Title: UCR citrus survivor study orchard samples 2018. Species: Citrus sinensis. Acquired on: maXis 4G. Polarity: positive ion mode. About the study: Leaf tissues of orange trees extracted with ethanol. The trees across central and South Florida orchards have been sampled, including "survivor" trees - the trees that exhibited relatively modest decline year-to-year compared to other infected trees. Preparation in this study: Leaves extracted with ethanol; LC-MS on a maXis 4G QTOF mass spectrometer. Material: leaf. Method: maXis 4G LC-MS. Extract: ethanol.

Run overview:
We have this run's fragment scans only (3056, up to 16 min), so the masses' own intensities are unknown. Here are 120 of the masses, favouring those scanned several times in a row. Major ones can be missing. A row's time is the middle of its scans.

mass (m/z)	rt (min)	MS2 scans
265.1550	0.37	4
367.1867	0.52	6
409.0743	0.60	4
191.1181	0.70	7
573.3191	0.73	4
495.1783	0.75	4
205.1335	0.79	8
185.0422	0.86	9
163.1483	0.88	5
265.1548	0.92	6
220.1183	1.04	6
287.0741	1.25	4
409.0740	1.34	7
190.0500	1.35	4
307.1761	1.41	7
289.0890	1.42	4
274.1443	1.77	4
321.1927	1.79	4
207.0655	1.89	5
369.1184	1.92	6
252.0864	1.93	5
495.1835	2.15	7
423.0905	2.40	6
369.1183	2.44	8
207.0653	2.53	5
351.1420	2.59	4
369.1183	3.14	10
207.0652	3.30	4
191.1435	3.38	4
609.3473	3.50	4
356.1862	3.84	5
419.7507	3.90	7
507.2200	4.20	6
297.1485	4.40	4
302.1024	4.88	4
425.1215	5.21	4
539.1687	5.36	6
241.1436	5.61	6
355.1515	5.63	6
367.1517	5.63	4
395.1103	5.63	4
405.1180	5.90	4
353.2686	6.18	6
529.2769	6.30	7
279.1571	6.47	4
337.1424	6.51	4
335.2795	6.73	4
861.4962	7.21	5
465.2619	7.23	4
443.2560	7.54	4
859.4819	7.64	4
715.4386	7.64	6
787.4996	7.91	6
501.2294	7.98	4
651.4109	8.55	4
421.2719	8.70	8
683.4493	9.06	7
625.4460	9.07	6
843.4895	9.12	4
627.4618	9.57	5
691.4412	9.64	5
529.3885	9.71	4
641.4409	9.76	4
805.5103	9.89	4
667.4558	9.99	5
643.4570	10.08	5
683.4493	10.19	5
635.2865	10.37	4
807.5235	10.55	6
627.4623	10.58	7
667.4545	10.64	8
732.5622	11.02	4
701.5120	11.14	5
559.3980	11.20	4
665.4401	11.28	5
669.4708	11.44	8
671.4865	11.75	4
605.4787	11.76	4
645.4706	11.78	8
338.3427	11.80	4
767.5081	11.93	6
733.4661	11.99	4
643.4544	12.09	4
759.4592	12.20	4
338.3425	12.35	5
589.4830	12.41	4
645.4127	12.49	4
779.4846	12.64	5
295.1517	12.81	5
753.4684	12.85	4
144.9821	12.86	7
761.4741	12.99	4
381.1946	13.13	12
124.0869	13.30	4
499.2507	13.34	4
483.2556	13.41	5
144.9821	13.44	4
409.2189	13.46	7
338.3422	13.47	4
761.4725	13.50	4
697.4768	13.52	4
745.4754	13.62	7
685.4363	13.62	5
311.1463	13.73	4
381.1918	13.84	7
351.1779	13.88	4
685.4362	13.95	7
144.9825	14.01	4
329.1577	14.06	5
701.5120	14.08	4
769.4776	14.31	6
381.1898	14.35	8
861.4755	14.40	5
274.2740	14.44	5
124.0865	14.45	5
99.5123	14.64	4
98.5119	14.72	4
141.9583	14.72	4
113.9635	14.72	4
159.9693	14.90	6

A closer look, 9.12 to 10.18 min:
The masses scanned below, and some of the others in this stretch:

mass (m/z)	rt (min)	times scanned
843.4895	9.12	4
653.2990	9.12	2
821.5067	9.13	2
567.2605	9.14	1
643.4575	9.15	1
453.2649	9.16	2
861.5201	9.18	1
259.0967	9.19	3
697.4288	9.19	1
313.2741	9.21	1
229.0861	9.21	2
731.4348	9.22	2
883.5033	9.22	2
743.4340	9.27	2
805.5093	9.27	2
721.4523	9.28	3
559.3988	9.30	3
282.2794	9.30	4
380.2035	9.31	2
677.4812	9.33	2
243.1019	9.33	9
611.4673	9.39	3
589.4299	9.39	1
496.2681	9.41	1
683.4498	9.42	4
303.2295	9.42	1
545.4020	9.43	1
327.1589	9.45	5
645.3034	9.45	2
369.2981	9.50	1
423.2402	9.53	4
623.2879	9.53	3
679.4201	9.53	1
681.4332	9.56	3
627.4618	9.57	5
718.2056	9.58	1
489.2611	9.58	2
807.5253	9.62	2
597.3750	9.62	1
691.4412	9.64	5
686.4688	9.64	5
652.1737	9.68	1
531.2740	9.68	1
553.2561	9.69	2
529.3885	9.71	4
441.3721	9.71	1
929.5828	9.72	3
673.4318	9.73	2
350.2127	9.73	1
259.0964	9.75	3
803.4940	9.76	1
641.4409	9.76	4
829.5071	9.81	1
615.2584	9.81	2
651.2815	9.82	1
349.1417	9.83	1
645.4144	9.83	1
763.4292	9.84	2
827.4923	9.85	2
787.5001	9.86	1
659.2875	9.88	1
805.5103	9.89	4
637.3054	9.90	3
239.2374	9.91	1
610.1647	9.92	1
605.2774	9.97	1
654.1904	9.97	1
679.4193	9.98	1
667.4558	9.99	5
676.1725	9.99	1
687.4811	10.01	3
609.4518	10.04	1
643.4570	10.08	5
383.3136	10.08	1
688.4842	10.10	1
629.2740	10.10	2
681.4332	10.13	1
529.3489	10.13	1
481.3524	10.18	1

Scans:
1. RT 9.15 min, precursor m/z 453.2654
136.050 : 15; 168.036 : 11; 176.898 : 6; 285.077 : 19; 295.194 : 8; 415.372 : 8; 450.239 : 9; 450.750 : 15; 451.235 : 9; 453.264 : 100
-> Ion formula probably C28H37O5+. A better scan would help confirm this.

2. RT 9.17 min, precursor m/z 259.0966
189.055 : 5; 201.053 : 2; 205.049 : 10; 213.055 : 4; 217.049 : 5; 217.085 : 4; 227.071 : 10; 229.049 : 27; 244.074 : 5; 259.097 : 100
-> Ion formula C15H15O4+; adduct and structure open.
Peak assignments: 189.055: C11H9O3+ (loss of C4H6O); 205.049: C11H9O4+ (loss of C4H6); 213.055: C13H9O3+ (loss of C2H6O); 217.049: C12H9O4+ (loss of C3H6); 217.085: C13H13O3+ (loss of C2H2O); 227.071: C14H11O3+ (loss of CH4O); 229.049: C13H9O4+ (loss of C2H6); 244.074: C14H12O4+•; 259.097: C15H15O4+ (precursor)

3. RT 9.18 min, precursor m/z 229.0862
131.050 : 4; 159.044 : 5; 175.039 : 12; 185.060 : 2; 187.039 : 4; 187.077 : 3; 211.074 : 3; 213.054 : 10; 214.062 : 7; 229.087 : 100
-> Ion formula C14H13O3+; adduct and structure open.
Peak assignments: 131.050: C9H7O+ (loss of C5H6O2); 159.044: C10H7O2+ (loss of C4H6O); 175.039: C10H7O3+ (loss of C4H6); 185.060: C12H9O2+ (loss of C2H4O); 187.039: C11H7O3+ (loss of C3H6); 211.074: C14H11O2+ (loss of H2O); 213.054: C13H9O3+ (loss of CH4); 214.062: C13H10O3+•; 229.087: C14H13O3+ (precursor)

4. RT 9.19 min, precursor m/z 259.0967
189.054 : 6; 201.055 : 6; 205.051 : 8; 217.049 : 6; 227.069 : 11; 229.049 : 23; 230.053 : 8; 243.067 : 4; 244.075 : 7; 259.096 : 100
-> C15H15O4+; most likely C15H14O4 as [M+H]+. No structure assigned. Likely class: Coumarins and derivatives.
Possible structures for C15H14O4 [M+H]+ (probability): Xanthoxyletin, COc1c2c(cc3oc(=O)ccc13)OC(C)(C)C=C2, p=24%; 5-Methoxyseselin, COc1cc2c(c3oc(=O)ccc13)C=CC(C)(C)O2, p=7%; not listed, p=69%
Peak assignments: 189.054: C11H9O3+ (loss of C4H6O); 201.055: C12H9O3+ (loss of C3H6O); 217.049: C12H9O4+ (loss of C3H6); 227.069: C14H11O3+ (loss of CH4O); 229.049: C13H9O4+ (loss of C2H6); 259.096: C15H15O4+ (precursor)

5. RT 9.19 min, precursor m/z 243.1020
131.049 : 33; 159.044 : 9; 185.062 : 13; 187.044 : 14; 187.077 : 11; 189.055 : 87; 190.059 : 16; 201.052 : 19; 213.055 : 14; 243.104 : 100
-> Formula candidates: C15H15O3+ 0.64. If C15H15O3+: assigned ions: 213.055 C13H9O3+, 189.055 C11H9O3+, 159.044 C10H7O2+, 131.049 C9H7O+.

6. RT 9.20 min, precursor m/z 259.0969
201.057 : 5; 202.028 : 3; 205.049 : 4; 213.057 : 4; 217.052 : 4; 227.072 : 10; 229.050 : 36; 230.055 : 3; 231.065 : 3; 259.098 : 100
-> Ion formula probably C15H15O4+. Possibly formed in the source.
Peak assignments: 205.049: C11H9O4+ (loss of C4H6); 229.050: C13H9O4+ (loss of C2H6); 231.065: C13H11O4+ (loss of C2H4); 259.098: C15H15O4+ (precursor)

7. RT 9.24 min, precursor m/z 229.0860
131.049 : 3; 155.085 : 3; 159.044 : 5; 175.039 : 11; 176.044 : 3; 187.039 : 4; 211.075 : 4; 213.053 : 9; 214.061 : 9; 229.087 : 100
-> Ion formula C14H13O3+; adduct and structure open.
Peak assignments: 131.049: C9H7O+ (loss of C5H6O2); 155.085: C12H11+ (loss of C2H2O3); 159.044: C10H7O2+ (loss of C4H6O); 175.039: C10H7O3+ (loss of C4H6); 187.039: C11H7O3+ (loss of C3H6); 211.075: C14H11O2+ (loss of H2O); 213.053: C13H9O3+ (loss of CH4); 214.061: C13H10O3+•; 229.087: C14H13O3+ (precursor)

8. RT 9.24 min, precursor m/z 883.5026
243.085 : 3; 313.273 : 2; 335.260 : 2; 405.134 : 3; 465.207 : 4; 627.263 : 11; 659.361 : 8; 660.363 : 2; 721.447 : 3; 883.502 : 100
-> Neutral losses: C6H10O5 to 721.447.

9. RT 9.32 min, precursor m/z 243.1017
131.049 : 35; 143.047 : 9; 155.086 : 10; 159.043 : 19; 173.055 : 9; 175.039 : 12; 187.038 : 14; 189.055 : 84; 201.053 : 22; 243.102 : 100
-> Ion formula C15H15O3+; adduct and structure open. Likely class: Coumarins and derivatives.
Peak assignments: 131.049: C9H7O+ (loss of C6H8O2); 155.086: C12H11+ (loss of C3H4O3); 159.043: C10H7O2+ (loss of C5H8O); 175.039: C10H7O3+ (loss of C5H8); 187.038: C11H7O3+ (loss of C4H8); 189.055: C11H9O3+ (loss of C4H6); 243.102: C15H15O3+ (precursor)

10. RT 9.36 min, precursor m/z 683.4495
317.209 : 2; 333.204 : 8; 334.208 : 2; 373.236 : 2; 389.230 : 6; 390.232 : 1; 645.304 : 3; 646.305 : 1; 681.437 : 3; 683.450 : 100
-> C39H64NaO8+; most likely C39H64O8 as [M+Na]+. No structure assigned. Likely class: Fatty Acyls.

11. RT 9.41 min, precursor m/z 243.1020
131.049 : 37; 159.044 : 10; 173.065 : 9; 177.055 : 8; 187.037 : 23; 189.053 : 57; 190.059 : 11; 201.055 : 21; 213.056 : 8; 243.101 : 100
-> Ion formula C15H15O3+; adduct and structure open. Likely class: Coumarins and derivatives.
Peak assignments: 131.049: C9H7O+ (loss of C6H8O2); 159.044: C10H7O2+ (loss of C5H8O); 177.055: C10H9O3+ (loss of C5H6); 189.053: C11H9O3+ (loss of C4H6); 201.055: C12H9O3+ (loss of C3H6); 213.056: C13H9O3+ (loss of C2H6); 243.101: C15H15O3+ (precursor)

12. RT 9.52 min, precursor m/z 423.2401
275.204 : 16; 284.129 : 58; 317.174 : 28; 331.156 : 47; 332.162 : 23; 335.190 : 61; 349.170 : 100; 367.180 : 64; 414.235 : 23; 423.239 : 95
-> No annotation.

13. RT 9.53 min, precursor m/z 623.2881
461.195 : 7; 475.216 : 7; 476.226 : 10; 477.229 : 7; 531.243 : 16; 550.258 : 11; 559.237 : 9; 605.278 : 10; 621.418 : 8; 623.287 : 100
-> Ion formula probably C36H39N4O6+. A better scan would help confirm this.
Peak assignments: 475.216: C35H27N2+; 476.226: C35H28N2+•; 477.229: C30H29N4O2+ (loss of C6H10O4); 531.243: C35H33NO4+•; 550.258: C35H36NO5+ (loss of CH3N3O); 605.278: C36H37N4O5+ (loss of H2O); 623.287: C36H39N4O6+ (precursor)

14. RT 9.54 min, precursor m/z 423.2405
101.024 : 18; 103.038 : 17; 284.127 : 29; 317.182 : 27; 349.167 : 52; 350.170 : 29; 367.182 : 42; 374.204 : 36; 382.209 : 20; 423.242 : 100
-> Low-mass fragments fit 103.038 C4H7O3+, 101.024 C4H5O3+.

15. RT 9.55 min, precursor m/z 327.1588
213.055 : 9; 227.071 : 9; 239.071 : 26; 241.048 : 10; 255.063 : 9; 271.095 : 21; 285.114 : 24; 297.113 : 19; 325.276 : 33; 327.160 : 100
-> C20H23O4+; most likely C20H22O4 as [M+H]+. No structure assigned.
Possible structures for C20H22O4 [M+H]+ (probability): Dentatin, C=CC(C)(C)c1c2c(c(OC)c3ccc(=O)oc13)C=CC(C)(C)O2, p=37%; C=CC(C)(C)c1c(OC)c2c(c3ccc(=O)oc13)OC(C)(C)C=C2, p=25%; not listed, p=38%
Peak assignments: 213.055: C13H9O3+ (loss of C7H14O); 227.071: C14H11O3+ (loss of C6H12O); 239.071: C15H11O3+ (loss of C5H12O); 241.048: C14H9O4+ (loss of C6H14); 271.095: C16H15O4+ (loss of C4H8); 285.114: C17H17O4+ (loss of C3H6); 297.113: C18H17O4+ (loss of C2H6); 327.160: C20H23O4+ (precursor)

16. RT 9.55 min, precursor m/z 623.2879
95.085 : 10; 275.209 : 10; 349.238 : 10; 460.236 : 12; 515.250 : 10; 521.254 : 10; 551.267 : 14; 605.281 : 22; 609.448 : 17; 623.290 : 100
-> Ion formula probably C36H39N4O6+. A better scan would help confirm this.
Peak assignments: 95.085: C7H11+; 521.254: C32H33N4O3+ (loss of C4H6O3); 551.267: C33H35N4O4+ (loss of C3H4O2); 623.290: C36H39N4O6+ (precursor)

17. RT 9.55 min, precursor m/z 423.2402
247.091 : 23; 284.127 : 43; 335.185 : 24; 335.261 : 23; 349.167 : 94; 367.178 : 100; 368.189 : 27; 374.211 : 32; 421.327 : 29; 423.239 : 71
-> Neutral losses: C4H8 to 367.178.

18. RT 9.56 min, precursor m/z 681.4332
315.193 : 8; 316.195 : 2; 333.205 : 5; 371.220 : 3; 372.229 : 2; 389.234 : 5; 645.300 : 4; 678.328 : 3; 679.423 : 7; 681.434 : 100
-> Ion formula probably C39H62NaO8+. A better scan would help confirm this.
Peak assignments: 315.193: C18H28NaO3+; 389.234: C23H33O5+; 681.434: C39H62NaO8+ (precursor)

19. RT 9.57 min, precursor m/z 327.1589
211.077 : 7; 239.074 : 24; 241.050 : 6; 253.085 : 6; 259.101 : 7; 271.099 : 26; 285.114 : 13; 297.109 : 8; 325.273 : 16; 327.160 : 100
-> Ion formula C20H23O4+; adduct and structure open. A better scan would help confirm this.

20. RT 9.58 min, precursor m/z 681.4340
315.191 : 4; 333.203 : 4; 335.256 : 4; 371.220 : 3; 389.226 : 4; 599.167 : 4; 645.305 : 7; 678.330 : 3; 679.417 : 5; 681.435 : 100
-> Ion formula probably C39H62NaO8+. A better scan would help confirm this.

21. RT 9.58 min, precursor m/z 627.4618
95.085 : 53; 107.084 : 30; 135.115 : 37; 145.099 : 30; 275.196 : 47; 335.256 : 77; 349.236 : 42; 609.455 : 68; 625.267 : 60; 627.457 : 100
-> Ion formula probably C39H63O6+.

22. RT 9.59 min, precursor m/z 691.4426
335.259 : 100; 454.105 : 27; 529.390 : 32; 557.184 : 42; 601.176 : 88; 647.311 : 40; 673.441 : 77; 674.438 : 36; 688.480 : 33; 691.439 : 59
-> Ion formula probably C39H63O10+. A better scan would help confirm this. Some main peaks are unassigned, so the spectrum may be mixed.

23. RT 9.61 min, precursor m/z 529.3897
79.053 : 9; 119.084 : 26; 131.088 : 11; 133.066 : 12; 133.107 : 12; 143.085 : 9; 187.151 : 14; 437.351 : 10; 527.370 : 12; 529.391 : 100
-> Ion formula probably C33H53O5+.

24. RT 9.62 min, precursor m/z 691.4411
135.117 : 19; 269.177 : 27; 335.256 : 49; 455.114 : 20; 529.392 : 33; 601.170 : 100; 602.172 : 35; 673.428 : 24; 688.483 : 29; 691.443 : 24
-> Ion formula probably C39H63O10+. A better scan would help confirm this. Some main peaks are unassigned, so the spectrum may be mixed.

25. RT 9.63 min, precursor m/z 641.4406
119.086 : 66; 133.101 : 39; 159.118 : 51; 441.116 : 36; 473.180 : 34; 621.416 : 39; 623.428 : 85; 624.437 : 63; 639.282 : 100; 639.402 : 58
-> Ion formula probably C39H61O7+.

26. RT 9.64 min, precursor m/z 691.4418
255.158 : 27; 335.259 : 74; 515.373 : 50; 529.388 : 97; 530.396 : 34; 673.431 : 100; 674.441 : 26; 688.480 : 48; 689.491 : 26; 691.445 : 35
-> Ion formula probably C39H63O10+. A better scan would help confirm this.
Peak assignments: 255.158: C14H23O4+; 335.259: C21H35O3+; 515.373: C32H51O5+ (loss of C7H12O5); 529.388: C33H53O5+ (loss of C6H10O5); 530.396: C33H54O5+•; 673.431: C39H61O9+ (loss of H2O); 674.441: C39H62O9+•; 691.445: C39H63O10+ (precursor)

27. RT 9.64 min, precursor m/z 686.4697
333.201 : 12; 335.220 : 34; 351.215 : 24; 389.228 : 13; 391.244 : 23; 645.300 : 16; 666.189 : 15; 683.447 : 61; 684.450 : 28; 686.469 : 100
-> Unknown.

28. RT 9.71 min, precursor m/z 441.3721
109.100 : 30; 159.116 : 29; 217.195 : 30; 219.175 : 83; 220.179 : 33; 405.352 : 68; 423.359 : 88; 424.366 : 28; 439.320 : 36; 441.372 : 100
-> Ion formula C30H49O2+; adduct and structure open.

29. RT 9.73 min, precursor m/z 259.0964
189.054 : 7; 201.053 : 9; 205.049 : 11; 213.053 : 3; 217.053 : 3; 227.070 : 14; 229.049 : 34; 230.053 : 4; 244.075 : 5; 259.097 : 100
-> C15H15O4+; most likely C15H14O4 as [M+H]+. No structure assigned. Likely class: Coumarins and derivatives.
Possible structures for C15H14O4 [M+H]+ (probability): Xanthoxyletin, COc1c2c(cc3oc(=O)ccc13)OC(C)(C)C=C2, p=24%; 5-Methoxyseselin, COc1cc2c(c3oc(=O)ccc13)C=CC(C)(C)O2, p=7%; not listed, p=69%
Peak assignments: 189.054: C11H9O3+ (loss of C4H6O); 205.049: C11H9O4+ (loss of C4H6); 227.070: C14H11O3+ (loss of CH4O); 229.049: C13H9O4+ (loss of C2H6); 259.097: C15H15O4+ (precursor)

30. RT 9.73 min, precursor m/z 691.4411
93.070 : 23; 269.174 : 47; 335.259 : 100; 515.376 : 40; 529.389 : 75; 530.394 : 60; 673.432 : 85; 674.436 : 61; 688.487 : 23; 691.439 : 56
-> Ion formula probably C39H63O10+. A better scan would help confirm this.
Peak assignments: 93.070: C7H9+; 269.174: C15H25O4+; 335.259: C21H35O3+; 515.376: C32H51O5+ (loss of C7H12O5); 529.389: C33H53O5+ (loss of C6H10O5); 530.394: C33H54O5+•; 673.432: C39H61O9+ (loss of H2O); 674.436: C39H62O9+•

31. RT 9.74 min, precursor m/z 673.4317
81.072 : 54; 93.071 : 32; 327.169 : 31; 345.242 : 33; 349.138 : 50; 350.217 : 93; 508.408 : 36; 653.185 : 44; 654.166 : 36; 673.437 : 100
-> No confident match or formula.

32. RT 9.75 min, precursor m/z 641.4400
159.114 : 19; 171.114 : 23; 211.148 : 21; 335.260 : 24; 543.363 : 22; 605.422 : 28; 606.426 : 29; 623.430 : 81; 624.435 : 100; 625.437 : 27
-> Ion formula probably C39H61O7+. A better scan would help confirm this.
Peak assignments: 211.148: C16H19+; 335.260: C21H35O3+; 605.422: C39H57O5+ (loss of 2 H2O); 606.426: C39H58O5+•; 623.430: C39H59O6+ (loss of H2O); 624.435: C39H60O6+•

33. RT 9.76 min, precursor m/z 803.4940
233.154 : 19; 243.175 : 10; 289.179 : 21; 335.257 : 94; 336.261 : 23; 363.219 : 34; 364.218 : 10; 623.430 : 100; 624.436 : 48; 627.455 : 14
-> Neutral losses: C6H12O6 to 623.430.

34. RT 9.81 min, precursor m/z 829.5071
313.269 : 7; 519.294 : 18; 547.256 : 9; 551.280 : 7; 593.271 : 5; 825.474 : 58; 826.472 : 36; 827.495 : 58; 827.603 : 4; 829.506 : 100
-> Ion formula probably C45H74NaO12+.

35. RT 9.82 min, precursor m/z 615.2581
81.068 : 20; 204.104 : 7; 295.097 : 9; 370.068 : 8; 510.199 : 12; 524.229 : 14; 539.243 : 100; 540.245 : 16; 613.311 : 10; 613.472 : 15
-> Ion formula probably C35H36N4NaO5+. This ion alone may not settle the call.
Peak assignments: 370.068: C20H13NNaO5+; 510.199: C28H29N3NaO5+ (loss of C7H7N); 524.229: C33H31N3NaO2+ (loss of C2H5NO3)

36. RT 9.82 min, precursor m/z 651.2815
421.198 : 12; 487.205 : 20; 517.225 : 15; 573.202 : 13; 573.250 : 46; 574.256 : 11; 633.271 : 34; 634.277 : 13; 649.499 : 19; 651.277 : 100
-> Ion formula probably C37H39N4O7+.
Peak assignments: 487.205: C35H25N3+•; 573.202: C35H29N2O6+; 573.250: C35H33N4O4+ (loss of C2H6O3); 633.271: C37H37N4O6+ (loss of H2O); 634.277: C37H38N4O6+•; 651.277: C37H39N4O7+ (precursor)

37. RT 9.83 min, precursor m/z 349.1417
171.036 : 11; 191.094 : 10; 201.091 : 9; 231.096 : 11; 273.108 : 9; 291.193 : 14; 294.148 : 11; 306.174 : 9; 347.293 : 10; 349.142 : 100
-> Ion formula probably C20H22NaO4+. A better scan would help confirm this.

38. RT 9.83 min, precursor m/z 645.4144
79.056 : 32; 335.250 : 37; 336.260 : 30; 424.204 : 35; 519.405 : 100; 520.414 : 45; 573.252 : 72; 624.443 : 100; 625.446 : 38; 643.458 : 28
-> Not annotated.

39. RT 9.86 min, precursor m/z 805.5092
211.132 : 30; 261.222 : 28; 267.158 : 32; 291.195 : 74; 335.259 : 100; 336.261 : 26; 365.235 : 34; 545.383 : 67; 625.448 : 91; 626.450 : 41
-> Neutral losses: C6H12O6 to 625.448.

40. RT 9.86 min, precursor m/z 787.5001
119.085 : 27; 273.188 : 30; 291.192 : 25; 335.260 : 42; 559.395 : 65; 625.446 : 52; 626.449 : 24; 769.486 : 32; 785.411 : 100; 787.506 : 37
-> Neutral losses: H2O to 769.486, C6H10O5 to 625.446. Low-mass fragments fit 119.085 C9H11+.

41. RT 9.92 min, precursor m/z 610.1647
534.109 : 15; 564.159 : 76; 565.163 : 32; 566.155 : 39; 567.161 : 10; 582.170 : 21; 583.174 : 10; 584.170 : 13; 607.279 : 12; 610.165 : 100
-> Neutral losses: CO to 582.170, CH2O2 to 564.159.

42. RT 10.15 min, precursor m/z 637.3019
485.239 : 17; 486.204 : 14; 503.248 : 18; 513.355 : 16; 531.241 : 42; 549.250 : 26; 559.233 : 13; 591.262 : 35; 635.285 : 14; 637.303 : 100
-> C37H41N4O6+; most likely C37H40N4O6 as [M+H]+. No structure assigned. Likely class: Tetrapyrroles and derivatives.
Possible structures for C37H40N4O6 [M+H]+ (probability): C=Cc1c2[nH]c(c1C)C=C1NC(=C3c4[nH]c(c(C)c4C(=O)C3C(=O)OC)C=c3[nH]c(c(C=O)c3CC)=C2)C(CCC(=O)OCC)C1C, p=38%; CCOC(=O)C=Cc1c(C)c2cc3cc(C)c(cc4nc(cc5nc(cc1[nH]2)C(C)=C5CCC(=O)OC)C(CCC(=O)OC)=C4C)[nH]3, p=13%; CCOC(=O)C=Cc1c(C)c2cc3nc(cc4nc(cc5cc(C)c(cc1[nH]2)[nH]5)C(C)=C4CCC(=O)OC)C(CCC(=O)OC)=C3C, p=8%; not listed, p=41%
Peak assignments: 485.239: C25H33N4O6+ (loss of C12H8); 503.248: C34H33NO3+•; 531.241: C33H31N4O3+ (loss of C4H10O3); 549.250: C33H33N4O4+ (loss of C4H8O2); 559.233: C34H31N4O4+; 591.262: C35H35N4O5+ (loss of C2H6O); 637.303: C37H41N4O6+ (precursor)

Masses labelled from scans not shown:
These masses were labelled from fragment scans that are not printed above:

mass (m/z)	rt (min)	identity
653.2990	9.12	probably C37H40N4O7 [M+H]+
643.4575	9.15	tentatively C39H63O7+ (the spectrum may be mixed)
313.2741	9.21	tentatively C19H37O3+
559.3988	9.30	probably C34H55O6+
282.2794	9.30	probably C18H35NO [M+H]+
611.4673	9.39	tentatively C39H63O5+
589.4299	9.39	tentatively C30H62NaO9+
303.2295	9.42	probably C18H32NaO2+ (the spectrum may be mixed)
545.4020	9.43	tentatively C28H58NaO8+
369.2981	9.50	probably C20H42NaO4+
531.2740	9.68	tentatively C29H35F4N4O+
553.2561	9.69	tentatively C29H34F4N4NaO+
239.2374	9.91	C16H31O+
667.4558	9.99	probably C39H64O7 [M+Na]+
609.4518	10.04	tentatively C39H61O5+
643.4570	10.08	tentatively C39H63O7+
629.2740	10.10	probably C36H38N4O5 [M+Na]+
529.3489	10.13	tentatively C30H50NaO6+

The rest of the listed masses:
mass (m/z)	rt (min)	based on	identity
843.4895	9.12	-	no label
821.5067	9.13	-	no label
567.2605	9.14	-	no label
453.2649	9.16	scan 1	tentatively C28H37O5+
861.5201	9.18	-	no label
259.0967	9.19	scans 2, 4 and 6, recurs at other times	probably C15H14O4 [M+H]+ (perhaps background, or a peak's tail)
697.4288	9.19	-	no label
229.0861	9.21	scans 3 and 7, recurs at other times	C14H13O3+ (perhaps background, or a peak's tail)
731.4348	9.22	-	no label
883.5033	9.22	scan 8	no label
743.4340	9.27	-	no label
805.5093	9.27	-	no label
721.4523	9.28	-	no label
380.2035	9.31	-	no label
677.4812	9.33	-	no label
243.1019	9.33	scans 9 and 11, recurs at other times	C15H15O3+ (perhaps background, or a peak's tail)
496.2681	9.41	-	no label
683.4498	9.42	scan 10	probably C39H64O8 [M+Na]+
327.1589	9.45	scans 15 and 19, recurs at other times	probably C20H22O4 [M+H]+ (perhaps background, or a peak's tail)
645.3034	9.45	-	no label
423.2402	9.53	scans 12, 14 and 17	no label
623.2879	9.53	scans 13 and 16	tentatively C36H39N4O6+
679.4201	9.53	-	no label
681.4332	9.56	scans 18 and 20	tentatively C39H62NaO8+
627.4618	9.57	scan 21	tentatively C39H63O6+
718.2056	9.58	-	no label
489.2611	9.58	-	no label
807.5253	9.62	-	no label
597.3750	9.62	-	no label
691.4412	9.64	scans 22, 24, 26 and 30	tentatively C39H63O10+ (the spectrum may be mixed)
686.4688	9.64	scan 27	no label
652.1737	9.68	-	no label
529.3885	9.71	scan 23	tentatively C33H53O5+
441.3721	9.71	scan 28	probably C30H49O2+
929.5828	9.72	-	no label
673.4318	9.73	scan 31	no label
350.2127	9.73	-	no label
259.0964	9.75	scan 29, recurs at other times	probably C15H14O4 [M+H]+ (perhaps background, or a peak's tail)
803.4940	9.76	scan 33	no label
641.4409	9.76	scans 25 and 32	tentatively C39H61O7+
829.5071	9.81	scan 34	tentatively C45H74NaO12+
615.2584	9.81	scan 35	tentatively C35H36N4NaO5+
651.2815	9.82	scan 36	tentatively C37H39N4O7+
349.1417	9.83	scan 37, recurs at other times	tentatively C20H22NaO4+ (perhaps background, or a peak's tail)
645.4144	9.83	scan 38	no label
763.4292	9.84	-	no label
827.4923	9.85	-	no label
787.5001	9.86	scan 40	no label
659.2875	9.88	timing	probably [M+Na]+ of the molecule that gives 637.3054 (C37H40N4O6)
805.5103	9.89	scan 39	no label
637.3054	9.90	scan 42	probably C37H40N4O6 [M+H]+
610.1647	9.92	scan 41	no label
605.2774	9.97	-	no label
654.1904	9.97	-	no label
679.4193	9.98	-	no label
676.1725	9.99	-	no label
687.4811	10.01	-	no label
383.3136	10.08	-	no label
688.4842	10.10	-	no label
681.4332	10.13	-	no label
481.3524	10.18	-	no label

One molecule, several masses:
- At 9.90 min, 2 masses probably come from one molecule, C37H40N4O6: 637.3054 [M+H]+ and 659.2875 [M+Na]+.